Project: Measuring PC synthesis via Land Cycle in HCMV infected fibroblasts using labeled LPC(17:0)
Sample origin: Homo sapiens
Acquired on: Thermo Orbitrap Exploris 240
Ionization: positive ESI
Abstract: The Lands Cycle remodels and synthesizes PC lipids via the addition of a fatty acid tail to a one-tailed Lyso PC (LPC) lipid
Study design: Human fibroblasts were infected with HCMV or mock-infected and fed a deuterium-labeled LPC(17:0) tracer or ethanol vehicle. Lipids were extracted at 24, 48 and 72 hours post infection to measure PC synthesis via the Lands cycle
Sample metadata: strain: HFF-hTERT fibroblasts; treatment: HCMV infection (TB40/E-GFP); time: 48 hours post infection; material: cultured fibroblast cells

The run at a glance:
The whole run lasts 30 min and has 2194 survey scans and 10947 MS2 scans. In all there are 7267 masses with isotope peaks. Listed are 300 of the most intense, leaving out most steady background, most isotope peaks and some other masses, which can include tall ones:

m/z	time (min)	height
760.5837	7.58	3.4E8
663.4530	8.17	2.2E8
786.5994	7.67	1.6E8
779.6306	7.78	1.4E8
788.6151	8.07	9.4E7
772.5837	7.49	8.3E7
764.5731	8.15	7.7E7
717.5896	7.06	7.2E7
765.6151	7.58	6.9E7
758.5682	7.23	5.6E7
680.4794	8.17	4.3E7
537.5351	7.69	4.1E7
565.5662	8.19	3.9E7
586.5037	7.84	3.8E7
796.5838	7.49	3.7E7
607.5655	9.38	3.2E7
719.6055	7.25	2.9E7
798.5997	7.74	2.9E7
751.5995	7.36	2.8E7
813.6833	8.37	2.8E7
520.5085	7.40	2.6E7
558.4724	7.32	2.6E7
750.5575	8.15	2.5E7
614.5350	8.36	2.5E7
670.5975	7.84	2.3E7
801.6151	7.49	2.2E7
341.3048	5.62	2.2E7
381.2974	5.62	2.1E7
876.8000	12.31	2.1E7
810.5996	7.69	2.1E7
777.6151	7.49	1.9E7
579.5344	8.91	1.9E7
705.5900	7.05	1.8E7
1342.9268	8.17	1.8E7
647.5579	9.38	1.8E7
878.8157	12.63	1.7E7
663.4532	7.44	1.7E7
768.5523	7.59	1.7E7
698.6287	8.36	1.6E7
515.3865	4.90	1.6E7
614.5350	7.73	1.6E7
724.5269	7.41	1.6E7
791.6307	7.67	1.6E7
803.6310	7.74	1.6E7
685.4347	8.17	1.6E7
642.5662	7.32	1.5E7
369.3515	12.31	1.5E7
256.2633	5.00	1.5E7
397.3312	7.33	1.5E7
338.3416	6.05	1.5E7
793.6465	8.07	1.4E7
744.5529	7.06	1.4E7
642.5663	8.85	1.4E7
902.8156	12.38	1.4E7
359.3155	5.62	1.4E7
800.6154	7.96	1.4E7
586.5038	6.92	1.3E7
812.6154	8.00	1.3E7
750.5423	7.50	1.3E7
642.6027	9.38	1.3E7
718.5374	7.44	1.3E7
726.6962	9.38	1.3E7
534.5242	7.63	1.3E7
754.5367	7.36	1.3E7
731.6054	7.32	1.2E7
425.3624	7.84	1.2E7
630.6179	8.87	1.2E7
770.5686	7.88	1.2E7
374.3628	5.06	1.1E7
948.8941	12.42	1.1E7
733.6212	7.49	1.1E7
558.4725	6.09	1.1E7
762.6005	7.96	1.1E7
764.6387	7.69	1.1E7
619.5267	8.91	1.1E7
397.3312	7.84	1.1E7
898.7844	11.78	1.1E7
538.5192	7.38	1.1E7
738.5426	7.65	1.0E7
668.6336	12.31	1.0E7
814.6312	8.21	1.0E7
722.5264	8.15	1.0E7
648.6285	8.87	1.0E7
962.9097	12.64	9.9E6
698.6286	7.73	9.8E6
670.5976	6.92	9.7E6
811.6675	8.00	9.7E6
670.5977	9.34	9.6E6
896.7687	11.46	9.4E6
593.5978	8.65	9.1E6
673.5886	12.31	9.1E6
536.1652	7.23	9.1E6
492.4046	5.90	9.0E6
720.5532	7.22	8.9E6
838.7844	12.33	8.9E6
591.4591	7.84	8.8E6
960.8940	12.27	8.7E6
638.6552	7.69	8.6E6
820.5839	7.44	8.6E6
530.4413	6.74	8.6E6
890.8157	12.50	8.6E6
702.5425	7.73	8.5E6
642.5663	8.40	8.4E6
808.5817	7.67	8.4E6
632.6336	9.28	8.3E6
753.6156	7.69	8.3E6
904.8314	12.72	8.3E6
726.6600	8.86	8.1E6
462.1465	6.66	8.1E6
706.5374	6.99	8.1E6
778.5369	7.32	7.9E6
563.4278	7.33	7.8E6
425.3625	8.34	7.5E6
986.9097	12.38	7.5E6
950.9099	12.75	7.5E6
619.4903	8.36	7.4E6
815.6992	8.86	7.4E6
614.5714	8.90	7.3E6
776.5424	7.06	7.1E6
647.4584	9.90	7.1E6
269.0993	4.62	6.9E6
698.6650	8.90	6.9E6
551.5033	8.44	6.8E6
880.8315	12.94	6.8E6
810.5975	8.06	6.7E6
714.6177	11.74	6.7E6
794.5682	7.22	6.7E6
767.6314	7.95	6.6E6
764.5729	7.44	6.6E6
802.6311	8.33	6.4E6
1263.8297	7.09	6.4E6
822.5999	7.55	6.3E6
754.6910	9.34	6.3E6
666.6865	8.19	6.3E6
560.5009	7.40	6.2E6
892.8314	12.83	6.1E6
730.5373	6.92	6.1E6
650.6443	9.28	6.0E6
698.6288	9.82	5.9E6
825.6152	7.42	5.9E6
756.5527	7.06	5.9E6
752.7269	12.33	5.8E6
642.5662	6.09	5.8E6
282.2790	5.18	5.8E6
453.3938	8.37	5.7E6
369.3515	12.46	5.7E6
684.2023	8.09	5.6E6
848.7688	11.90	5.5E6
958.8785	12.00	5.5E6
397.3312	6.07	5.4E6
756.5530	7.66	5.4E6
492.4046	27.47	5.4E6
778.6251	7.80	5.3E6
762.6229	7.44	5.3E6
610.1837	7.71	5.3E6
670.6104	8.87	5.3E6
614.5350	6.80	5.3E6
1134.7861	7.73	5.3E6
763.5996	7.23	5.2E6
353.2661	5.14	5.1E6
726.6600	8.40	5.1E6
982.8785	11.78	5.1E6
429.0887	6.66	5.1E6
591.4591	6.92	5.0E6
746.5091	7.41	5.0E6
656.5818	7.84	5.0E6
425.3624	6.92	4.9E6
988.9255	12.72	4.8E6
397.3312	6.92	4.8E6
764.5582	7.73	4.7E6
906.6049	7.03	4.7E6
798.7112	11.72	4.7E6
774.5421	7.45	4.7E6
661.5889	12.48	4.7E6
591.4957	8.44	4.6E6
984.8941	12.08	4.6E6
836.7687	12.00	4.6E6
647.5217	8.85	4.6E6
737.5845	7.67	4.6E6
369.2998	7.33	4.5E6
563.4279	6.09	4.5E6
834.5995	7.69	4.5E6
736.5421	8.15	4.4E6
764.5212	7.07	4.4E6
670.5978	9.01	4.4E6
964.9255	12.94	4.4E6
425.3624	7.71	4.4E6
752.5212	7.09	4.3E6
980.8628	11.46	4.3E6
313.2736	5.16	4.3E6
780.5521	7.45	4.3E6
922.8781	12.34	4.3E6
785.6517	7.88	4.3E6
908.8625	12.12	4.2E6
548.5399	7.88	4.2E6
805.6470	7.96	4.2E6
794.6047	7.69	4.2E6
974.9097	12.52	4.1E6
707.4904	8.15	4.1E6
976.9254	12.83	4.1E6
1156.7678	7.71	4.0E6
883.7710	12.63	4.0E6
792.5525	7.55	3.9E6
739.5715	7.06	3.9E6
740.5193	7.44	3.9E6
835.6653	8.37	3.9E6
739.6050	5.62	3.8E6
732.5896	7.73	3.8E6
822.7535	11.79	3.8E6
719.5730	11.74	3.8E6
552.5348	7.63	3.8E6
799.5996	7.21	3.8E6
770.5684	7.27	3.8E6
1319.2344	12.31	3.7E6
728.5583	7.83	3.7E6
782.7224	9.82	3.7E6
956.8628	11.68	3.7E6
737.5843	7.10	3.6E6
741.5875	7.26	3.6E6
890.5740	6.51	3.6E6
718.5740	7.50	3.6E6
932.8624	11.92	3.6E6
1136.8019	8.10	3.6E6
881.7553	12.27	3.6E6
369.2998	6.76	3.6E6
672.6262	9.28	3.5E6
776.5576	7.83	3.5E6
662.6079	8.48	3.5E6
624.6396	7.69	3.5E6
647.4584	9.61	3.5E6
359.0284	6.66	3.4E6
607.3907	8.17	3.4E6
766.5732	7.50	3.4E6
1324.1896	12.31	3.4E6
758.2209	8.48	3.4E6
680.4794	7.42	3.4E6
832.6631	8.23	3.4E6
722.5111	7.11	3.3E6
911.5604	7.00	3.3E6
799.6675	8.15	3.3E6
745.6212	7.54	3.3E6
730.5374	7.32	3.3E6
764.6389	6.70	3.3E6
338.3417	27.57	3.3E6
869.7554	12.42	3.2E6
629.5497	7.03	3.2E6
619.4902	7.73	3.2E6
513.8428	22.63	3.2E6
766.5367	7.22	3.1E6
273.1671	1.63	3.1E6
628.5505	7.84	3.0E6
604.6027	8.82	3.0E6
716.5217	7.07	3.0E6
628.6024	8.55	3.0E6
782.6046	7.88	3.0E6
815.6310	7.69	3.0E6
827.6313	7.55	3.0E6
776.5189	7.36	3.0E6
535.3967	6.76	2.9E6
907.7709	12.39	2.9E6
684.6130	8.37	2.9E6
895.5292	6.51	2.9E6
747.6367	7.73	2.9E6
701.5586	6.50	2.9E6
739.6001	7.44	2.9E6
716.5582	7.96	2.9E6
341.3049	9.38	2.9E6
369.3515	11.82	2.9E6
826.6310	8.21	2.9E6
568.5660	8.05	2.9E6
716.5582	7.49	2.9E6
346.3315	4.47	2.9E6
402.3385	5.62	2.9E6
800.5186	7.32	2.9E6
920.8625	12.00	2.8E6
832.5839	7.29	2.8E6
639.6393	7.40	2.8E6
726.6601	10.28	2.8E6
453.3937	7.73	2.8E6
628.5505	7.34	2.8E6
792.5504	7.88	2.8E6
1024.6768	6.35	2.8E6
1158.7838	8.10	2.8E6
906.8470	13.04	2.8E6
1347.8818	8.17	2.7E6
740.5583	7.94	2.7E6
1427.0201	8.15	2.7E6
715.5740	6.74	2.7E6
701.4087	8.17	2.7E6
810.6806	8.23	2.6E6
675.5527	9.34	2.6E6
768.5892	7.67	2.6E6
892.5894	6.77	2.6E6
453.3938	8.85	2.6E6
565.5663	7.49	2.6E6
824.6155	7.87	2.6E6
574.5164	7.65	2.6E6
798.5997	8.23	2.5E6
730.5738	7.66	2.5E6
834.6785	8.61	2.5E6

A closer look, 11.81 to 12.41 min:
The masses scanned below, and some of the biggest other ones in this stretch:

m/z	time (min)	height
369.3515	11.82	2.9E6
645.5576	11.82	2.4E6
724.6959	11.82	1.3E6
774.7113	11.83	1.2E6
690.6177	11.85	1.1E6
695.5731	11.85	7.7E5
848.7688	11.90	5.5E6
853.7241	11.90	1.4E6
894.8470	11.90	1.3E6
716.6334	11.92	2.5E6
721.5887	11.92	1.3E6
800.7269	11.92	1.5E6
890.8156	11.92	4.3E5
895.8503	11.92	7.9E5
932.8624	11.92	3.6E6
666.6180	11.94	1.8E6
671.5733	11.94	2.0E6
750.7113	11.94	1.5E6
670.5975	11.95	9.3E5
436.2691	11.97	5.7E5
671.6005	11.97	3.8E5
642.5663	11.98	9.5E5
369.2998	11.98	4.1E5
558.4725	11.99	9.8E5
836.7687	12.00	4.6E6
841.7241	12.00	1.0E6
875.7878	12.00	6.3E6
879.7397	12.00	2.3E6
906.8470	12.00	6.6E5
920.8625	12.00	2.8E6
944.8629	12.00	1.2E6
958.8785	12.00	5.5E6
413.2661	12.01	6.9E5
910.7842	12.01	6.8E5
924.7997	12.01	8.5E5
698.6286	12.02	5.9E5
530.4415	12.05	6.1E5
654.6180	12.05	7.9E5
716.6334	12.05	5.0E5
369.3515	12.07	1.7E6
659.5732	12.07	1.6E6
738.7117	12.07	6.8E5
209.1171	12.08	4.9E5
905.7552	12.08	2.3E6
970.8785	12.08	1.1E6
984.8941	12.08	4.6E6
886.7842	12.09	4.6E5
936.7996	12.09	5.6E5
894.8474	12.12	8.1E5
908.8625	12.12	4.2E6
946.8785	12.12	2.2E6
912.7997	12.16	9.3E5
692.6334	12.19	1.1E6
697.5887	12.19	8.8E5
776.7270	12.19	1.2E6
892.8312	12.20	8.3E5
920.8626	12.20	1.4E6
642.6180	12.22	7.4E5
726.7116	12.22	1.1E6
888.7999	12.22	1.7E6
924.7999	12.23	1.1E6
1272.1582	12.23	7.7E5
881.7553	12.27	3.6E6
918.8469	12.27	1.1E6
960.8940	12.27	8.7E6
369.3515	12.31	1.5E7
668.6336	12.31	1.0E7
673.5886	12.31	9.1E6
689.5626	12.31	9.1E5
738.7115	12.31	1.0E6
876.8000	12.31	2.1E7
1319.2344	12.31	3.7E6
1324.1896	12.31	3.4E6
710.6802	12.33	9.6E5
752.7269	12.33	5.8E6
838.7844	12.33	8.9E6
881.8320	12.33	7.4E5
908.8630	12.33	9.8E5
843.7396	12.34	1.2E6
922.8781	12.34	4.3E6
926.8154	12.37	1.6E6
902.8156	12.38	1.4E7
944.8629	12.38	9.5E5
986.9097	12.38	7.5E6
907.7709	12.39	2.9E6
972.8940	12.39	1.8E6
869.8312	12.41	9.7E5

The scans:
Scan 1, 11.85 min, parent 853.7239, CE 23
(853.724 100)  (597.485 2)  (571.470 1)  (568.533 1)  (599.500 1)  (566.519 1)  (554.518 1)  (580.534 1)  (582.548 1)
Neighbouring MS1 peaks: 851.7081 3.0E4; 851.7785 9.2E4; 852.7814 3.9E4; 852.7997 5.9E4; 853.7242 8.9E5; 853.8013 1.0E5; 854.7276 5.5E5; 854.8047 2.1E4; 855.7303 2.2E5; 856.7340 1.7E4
Ion formula probably C53H98NaO6+.

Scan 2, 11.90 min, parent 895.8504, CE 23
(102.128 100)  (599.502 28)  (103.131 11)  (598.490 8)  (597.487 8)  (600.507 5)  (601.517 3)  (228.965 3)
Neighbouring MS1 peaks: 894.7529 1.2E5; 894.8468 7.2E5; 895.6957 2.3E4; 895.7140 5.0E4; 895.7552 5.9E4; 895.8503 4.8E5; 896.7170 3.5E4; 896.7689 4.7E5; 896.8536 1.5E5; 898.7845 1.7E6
Ion formula probably C56H112NO6+. What was isolated is the M+1 isotope of that ion. Confidence 0.85.

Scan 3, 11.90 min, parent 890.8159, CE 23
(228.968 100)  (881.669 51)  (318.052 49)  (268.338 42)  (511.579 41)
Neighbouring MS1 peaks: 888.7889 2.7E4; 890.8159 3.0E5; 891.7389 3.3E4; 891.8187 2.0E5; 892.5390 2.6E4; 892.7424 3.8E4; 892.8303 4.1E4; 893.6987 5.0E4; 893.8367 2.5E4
Ion formula probably C56H108NO6+. Some main peaks are unassigned, so the spectrum may be mixed.

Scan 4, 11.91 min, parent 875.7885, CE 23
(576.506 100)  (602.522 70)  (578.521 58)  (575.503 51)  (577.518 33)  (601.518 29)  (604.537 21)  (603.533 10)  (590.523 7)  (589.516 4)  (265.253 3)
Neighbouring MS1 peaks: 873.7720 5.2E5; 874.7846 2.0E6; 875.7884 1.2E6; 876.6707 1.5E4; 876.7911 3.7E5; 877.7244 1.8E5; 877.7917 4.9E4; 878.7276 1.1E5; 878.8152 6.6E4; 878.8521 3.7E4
Composition C55H104NO6+; not identified further. What was isolated is the M+1 isotope of that ion.

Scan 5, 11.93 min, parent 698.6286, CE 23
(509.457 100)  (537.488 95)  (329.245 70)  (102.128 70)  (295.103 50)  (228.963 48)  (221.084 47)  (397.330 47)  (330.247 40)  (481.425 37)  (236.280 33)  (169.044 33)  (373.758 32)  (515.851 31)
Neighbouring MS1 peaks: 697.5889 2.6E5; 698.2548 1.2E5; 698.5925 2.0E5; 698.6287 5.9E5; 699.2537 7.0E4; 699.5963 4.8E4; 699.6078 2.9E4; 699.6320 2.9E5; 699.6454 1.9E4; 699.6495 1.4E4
Composition C42H84NO6+; not identified further.

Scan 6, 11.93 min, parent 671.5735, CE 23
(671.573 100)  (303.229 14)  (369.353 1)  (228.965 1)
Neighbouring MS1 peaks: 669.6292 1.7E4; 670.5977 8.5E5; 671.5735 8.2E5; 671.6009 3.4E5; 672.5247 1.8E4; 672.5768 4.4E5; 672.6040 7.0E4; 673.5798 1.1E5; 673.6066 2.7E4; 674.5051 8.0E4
Likely the lipid CE 18:2 (C45H76O2, [M+Na]+). Another ion of the same compound would help confirm this. Confidence 0.75.

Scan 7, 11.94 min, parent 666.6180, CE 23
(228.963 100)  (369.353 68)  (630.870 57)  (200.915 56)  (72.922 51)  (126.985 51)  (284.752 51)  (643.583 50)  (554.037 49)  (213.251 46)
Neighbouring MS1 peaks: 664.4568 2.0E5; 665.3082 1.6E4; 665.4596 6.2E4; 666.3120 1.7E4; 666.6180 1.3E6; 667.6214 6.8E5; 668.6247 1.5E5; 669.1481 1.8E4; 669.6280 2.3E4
Comes out with scan 6, and the two masses fit one molecule, C45H76O2, as [M+Na]+ there and [M+NH4]+ here. CE 18:2, C45H76O2, [M+NH4]+; cholesteryl ester by its class-specific fragments.

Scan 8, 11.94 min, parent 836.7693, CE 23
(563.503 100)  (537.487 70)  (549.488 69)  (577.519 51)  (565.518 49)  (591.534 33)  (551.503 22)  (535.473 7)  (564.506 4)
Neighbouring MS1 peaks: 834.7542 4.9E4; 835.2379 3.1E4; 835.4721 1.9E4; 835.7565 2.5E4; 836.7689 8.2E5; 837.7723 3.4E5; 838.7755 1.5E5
triacylglycerol; TG 49:1; C52H98O6; [M+NH4]+.

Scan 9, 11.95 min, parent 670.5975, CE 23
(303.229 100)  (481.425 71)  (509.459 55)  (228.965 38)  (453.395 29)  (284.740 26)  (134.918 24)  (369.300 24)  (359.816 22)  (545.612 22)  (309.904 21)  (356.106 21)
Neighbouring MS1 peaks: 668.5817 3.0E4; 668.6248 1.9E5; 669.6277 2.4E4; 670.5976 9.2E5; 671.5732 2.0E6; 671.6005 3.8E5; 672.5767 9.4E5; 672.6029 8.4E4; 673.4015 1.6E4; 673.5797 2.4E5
Composition C40H80NO6+; not identified further.

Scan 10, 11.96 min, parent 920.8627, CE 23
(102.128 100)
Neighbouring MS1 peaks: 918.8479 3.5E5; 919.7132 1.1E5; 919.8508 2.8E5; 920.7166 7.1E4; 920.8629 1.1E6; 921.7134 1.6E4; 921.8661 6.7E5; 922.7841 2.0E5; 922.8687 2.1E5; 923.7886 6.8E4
Ion formula probably C58H114NO6+. Confidence 0.86. Likely class: Glycerolipids.

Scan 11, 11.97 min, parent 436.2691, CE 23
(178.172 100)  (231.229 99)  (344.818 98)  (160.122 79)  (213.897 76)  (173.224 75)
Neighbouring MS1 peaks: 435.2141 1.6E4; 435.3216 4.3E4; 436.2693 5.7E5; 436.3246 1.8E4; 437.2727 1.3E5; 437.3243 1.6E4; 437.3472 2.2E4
Ion formula probably C24H38NO6+. This scan alone may not settle the call. Some main peaks are unassigned, so the spectrum may be mixed.

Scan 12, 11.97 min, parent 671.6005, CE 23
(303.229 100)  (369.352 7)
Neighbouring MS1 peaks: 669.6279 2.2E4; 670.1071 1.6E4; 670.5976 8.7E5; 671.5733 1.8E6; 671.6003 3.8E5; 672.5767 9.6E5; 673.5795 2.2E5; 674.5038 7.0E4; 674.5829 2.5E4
Composition C40H80NO6+; not identified further. What was isolated is the M+1 isotope of that ion. The spectrum may be mixed.

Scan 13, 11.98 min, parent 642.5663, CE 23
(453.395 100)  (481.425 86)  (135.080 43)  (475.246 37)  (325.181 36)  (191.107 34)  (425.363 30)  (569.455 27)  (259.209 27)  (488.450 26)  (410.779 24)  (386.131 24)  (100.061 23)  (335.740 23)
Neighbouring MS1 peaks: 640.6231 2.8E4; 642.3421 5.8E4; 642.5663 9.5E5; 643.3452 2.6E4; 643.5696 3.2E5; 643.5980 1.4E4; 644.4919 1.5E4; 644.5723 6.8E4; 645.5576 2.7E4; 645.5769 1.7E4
Assigned product ions: 481.425 C30H57O4+, 453.395 C28H53O4+, 135.080 C9H11O+. C38H76NO6+; most likely C38H72O6 as [M+NH4]+. No structure assigned. Confidence 0.85.

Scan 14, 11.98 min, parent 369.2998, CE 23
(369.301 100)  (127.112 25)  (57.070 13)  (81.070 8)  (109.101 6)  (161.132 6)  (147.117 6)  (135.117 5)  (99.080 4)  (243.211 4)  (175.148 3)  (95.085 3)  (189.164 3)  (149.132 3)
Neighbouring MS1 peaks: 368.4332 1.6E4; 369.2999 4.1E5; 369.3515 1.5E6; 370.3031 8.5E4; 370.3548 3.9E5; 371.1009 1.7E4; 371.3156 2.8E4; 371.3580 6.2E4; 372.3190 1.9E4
Ion formula probably C22H41O4+. The spectrum may be mixed.

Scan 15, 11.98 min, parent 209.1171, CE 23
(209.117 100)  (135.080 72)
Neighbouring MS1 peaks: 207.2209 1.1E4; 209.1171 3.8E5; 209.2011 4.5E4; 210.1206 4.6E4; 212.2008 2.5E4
C12H17O3+; most likely C12H16O3 as [M+H]+. No structure assigned. Confidence 0.84.

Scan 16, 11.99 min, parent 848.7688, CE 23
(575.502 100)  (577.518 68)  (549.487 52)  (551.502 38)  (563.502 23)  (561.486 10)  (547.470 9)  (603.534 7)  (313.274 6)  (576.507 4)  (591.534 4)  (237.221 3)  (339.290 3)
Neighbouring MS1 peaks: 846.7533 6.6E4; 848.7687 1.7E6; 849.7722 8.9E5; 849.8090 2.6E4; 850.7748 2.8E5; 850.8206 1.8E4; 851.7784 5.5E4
Lipid: TG 50:2 (C53H98O6, [M+NH4]+). Sum composition; the individual chains are not resolved.

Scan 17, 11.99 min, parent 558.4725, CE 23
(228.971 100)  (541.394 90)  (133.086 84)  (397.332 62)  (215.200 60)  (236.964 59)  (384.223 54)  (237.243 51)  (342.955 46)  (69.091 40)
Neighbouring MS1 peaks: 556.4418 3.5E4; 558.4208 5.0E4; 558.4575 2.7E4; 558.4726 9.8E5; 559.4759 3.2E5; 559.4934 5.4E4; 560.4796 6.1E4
Ion formula probably C32H64NO6+. This scan alone may not settle the call. Some main peaks are unassigned, so the spectrum may be mixed.

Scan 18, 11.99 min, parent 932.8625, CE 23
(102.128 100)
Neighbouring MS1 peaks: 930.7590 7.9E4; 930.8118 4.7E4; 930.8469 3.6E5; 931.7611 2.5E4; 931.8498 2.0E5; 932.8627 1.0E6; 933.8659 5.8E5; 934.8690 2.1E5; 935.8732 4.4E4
Ion formula probably C59H114NO6+. Confidence 0.82.

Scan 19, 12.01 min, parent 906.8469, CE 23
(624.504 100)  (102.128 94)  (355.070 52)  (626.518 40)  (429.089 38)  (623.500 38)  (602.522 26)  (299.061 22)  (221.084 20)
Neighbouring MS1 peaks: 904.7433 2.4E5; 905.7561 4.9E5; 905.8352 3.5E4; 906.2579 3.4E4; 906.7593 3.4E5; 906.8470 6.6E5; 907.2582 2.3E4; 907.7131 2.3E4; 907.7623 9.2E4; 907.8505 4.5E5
Ion formula probably C57H112NO6+. This scan alone may not settle the call.

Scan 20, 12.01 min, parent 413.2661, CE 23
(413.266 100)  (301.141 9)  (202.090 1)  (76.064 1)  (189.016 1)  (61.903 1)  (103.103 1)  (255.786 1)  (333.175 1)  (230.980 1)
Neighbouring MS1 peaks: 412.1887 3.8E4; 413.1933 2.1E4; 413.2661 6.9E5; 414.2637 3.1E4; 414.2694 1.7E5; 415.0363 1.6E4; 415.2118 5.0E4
Peaks explained: 301.141 C16H22NaO4+, 189.016 C8H6NaO4+. [M+Na]+ of C24H38O4; a weak lead is Dioctyl Phthalate, CCCCCCCCOC(=O)c1ccccc1C(=O)OCCCCCCCC or something close to it. Confidence 0.61. Likely class: Benzene and substituted derivatives.

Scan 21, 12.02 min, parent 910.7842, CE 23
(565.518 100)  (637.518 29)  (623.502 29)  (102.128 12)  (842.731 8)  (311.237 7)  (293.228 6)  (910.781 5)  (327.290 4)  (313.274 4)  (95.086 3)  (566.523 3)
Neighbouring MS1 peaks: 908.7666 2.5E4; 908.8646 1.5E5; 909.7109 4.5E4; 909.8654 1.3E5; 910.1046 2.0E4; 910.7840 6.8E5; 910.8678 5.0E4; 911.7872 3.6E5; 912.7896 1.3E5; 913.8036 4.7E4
Composition C58H104NO6+; not identified further. Confidence 1.00. Likely class: Glycerolipids.

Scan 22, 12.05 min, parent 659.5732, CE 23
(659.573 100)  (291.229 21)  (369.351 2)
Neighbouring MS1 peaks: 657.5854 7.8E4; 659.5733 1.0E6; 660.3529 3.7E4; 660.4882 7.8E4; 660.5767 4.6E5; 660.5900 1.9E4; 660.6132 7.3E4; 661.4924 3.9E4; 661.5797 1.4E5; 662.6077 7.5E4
A weak lead: CE 17:1, C44H76O2, [M+Na]+. Confidence 0.53.

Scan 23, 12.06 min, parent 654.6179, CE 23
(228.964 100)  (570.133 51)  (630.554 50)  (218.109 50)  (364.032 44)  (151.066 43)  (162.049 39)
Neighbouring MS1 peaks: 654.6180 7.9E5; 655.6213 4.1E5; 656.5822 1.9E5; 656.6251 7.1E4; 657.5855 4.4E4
Comes out with scan 22, and the two masses fit one molecule, C44H76O2, as [M+Na]+ there and [M+NH4]+ here. That would make the ion C44H80NO2+.

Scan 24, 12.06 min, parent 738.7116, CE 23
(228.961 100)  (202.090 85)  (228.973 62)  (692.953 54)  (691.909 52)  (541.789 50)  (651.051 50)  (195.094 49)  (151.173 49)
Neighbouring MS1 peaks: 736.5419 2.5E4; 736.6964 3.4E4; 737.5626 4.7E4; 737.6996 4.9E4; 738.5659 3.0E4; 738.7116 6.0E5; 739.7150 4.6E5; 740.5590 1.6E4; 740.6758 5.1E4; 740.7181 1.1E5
Ion formula probably C50H92NO2+. This scan alone may not settle the call. Some main peaks are unassigned, so the spectrum may be mixed.

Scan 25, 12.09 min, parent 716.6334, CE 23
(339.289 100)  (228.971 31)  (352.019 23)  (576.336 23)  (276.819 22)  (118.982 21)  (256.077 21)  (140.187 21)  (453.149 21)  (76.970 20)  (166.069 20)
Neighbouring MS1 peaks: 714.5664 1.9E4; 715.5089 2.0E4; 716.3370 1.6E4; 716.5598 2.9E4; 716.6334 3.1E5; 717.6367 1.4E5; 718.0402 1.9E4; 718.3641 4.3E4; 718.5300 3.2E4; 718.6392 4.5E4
Ion formula probably C49H82NO2+. This scan alone may not settle the call. Some main peaks are unassigned, so the spectrum may be mixed.

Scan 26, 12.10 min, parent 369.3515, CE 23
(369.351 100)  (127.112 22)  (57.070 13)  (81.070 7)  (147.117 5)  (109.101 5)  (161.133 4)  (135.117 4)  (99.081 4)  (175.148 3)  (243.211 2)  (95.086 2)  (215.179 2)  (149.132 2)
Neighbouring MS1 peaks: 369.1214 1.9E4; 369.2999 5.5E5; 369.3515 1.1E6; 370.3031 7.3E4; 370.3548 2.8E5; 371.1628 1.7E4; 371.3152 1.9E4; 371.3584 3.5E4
Composition C27H45+; not identified further. Confidence 1.00.

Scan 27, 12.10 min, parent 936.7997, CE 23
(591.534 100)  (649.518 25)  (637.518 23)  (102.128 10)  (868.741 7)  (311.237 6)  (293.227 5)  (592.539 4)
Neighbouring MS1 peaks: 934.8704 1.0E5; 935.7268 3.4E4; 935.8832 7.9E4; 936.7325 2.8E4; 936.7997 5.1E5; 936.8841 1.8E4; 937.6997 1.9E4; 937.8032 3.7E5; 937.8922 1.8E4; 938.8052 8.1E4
Assigned ions: 649.518 C43H69O4+, 591.534 C38H71O4+. triacylglycerol; TG 57:7; C60H102O6; [M+NH4]+. Sum composition; the individual chains are not resolved.

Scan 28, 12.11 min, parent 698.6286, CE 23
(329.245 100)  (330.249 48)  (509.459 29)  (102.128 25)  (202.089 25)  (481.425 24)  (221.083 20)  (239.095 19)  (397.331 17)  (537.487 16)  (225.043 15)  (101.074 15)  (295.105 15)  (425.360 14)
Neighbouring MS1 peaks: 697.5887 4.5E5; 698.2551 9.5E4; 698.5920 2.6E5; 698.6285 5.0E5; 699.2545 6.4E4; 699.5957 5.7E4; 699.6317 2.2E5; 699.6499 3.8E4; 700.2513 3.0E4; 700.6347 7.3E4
Composition C42H84NO6+; not identified further.

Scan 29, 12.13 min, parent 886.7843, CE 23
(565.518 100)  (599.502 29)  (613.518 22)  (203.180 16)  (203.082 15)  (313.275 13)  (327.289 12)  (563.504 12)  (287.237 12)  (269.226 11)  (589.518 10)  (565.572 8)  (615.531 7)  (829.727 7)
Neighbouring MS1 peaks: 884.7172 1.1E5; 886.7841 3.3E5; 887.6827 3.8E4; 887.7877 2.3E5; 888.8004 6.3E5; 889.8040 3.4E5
Peaks explained: 613.518 C40H69O4+, 599.502 C39H67O4+, 565.518 C36H69O4+, 203.180 C15H23+. Level 3: TG 53:4 | C56H100O6 | [M+NH4]+. Only the total of carbons and double bonds is known.

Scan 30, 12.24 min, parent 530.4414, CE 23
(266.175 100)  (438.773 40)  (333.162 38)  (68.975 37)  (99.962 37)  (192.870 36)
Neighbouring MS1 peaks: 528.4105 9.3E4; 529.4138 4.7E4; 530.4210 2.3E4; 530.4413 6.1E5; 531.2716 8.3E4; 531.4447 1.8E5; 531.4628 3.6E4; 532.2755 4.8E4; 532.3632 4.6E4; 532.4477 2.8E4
Ion formula probably C30H60NO6+. This scan alone may not settle the call. Some main peaks are unassigned, so the spectrum may be mixed.

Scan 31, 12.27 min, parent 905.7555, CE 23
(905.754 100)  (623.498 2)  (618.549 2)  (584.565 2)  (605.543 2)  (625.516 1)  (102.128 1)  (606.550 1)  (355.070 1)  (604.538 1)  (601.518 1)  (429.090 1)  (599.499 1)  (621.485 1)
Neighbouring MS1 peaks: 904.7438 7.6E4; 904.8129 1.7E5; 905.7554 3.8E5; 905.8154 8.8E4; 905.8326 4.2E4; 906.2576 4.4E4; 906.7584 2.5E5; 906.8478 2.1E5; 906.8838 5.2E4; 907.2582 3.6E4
Peaks explained: 625.516 C39H70NaO4+, 621.485 C39H66NaO4+, 599.499 C37H68NaO4+. Ion formula probably C57H102NaO6+.

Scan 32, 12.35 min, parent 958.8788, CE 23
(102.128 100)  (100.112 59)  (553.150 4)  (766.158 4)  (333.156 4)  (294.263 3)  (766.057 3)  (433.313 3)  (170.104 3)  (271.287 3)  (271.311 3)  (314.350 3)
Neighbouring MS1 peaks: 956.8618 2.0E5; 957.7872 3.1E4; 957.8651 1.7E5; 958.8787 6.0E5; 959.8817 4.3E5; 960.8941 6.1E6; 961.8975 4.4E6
Ion formula probably C61H116NO6+. Confidence 0.87.

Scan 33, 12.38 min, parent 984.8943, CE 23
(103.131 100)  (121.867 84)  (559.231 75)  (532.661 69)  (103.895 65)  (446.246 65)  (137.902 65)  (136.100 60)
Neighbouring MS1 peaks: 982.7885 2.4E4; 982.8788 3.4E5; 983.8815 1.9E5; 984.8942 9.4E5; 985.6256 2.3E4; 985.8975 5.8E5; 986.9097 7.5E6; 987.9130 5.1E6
Ion formula probably C63H118NO6+. Some main peaks are unassigned, so the spectrum may be mixed.

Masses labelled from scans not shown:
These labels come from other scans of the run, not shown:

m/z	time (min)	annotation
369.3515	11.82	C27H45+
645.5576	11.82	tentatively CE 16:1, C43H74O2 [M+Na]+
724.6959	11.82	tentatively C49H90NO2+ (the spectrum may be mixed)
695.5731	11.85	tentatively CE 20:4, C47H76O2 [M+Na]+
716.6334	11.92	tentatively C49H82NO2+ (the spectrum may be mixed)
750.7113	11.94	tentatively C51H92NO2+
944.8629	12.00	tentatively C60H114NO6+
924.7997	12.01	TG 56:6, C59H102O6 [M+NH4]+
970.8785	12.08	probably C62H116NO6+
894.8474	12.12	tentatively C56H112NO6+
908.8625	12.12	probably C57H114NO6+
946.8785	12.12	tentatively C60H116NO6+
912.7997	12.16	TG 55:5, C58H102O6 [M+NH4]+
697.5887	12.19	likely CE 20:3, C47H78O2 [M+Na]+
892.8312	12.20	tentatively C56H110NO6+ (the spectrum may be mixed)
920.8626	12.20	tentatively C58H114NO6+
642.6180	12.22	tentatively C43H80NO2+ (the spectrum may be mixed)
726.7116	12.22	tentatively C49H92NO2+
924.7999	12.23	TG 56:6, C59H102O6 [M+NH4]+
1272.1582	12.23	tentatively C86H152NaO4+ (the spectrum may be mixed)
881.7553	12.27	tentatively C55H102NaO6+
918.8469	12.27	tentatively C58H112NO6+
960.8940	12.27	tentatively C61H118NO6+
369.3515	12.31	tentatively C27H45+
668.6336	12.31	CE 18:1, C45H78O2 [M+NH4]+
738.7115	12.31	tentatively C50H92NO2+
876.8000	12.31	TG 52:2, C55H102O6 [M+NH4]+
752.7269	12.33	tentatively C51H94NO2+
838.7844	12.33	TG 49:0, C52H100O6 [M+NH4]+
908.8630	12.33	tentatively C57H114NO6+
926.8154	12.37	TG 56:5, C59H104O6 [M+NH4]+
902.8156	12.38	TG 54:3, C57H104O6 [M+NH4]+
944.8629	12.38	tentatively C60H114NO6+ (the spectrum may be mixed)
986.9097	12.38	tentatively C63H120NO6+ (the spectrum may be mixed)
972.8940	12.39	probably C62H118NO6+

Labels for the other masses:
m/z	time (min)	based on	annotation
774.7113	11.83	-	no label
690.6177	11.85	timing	probably [M+NH4]+ of the molecule that gives 695.5731 (tentatively CE 20:4)
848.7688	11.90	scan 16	TG 50:2, C53H98O6 [M+NH4]+
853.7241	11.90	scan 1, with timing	probably [M+Na]+ of the molecule that gives 848.7688 (TG 50:2)
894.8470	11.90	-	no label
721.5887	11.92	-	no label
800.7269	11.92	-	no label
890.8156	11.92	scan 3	tentatively C56H108NO6+ (the spectrum may be mixed)
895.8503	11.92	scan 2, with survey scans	probably an isotope peak of 894.8470
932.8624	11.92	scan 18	tentatively C59H114NO6+
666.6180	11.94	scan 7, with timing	probably [M+NH4]+ of the molecule that gives 671.5733 (likely CE 18:2)
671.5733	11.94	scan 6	likely CE 18:2, C45H76O2 [M+Na]+
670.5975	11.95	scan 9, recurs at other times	probably C40H80NO6+ (perhaps background, or a peak's tail)
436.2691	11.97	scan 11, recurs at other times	tentatively C24H38NO6+ (the spectrum may be mixed) (perhaps background, or a peak's tail)
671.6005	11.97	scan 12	perhaps an isotope peak of C40H80NO6+
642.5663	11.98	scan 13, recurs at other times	probably C38H72O6 [M+NH4]+ (perhaps background, or a peak's tail)
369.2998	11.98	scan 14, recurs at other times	tentatively C22H41O4+ (the spectrum may be mixed) (perhaps background, or a peak's tail)
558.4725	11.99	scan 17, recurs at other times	tentatively C32H64NO6+ (the spectrum may be mixed) (perhaps background, or a peak's tail)
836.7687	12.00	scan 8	TG 49:1, C52H98O6 [M+NH4]+
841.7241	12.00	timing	probably [M+Na]+ of the molecule that gives 836.7687 (TG 49:1)
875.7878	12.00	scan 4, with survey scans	probably an isotope peak of 874.7844
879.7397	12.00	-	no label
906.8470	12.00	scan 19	tentatively C57H112NO6+
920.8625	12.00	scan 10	tentatively C58H114NO6+
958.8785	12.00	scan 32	tentatively C61H116NO6+
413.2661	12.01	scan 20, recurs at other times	tentatively Dioctyl Phthalate or an isomer, C24H38O4 [M+Na]+, usually a lab contaminant (perhaps background, or a peak's tail)
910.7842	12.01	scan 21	C58H104NO6+
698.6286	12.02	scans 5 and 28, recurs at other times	probably C42H84NO6+ (perhaps background, or a peak's tail)
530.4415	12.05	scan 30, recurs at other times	tentatively C30H60NO6+ (the spectrum may be mixed) (perhaps background, or a peak's tail)
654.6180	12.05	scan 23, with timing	probably [M+NH4]+ of the molecule that gives 659.5732 (tentatively CE 17:1)
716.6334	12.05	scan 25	tentatively C49H82NO2+ (the spectrum may be mixed)
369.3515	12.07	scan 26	C27H45+
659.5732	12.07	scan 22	tentatively CE 17:1, C44H76O2 [M+Na]+
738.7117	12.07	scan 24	tentatively C50H92NO2+ (the spectrum may be mixed)
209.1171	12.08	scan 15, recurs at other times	probably C12H16O3 [M+H]+ (perhaps background, or a peak's tail)
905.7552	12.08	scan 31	tentatively C57H102NaO6+
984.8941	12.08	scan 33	tentatively C63H118NO6+ (the spectrum may be mixed)
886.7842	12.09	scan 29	TG 53:4, C56H100O6 [M+NH4]+
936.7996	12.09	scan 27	TG 57:7, C60H102O6 [M+NH4]+
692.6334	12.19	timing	probably [M+NH4]+ of the molecule that gives 697.5887 (likely CE 20:3)
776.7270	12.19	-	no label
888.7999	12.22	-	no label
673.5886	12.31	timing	probably [M+Na]+ of the molecule that gives 668.6336 (CE 18:1)
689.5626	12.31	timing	probably [M+K]+ of the molecule that gives 668.6336 (CE 18:1)
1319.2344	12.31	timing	probably [2M+NH4]+ of the molecule that gives 668.6336 (CE 18:1)
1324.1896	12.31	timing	probably [2M+Na]+ of the molecule that gives 668.6336 (CE 18:1)
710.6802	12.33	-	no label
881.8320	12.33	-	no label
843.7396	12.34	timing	probably [M+Na]+ of the molecule that gives 838.7844 (TG 49:0)
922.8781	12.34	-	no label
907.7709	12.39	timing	probably [M+Na]+ of the molecule that gives 902.8156 (TG 54:3)
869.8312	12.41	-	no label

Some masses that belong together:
- At 11.85 min, 2 masses probably come from one molecule, tentatively CE 20:4 (C47H76O2): 695.5731 [M+Na]+ and 690.6177 [M+NH4]+.
- At 11.90 min, 2 masses probably come from one molecule, TG 50:2 (C53H98O6): 848.7688 [M+NH4]+ and 853.7241 [M+Na]+.
- At 11.94 min, 2 masses probably come from one molecule, likely CE 18:2 (C45H76O2): 671.5733 [M+Na]+ and 666.6180 [M+NH4]+.
- At 12.00 min, 2 masses probably come from one molecule, TG 49:1 (C52H98O6): 836.7687 [M+NH4]+ and 841.7241 [M+Na]+.
- At 12.07 min, 2 masses probably come from one molecule, tentatively CE 17:1 (C44H76O2): 659.5732 [M+Na]+ and 654.6180 [M+NH4]+.
- At 12.19 min, 2 masses probably come from one molecule, likely CE 20:3 (C47H78O2): 697.5887 [M+Na]+ and 692.6334 [M+NH4]+.
- At 12.31 min, 5 masses probably come from one molecule, CE 18:1 (C45H78O2): 668.6336 [M+NH4]+, 673.5886 [M+Na]+, 689.5626 [M+K]+, 1324.1896 [2M+Na]+ and 1319.2344 [2M+NH4]+.
- At 12.33 min, 2 masses probably come from one molecule, TG 49:0 (C52H100O6): 838.7844 [M+NH4]+ and 843.7396 [M+Na]+.
- At 12.38 min, 2 masses probably come from one molecule, TG 54:3 (C57H104O6): 902.8156 [M+NH4]+ and 907.7709 [M+Na]+.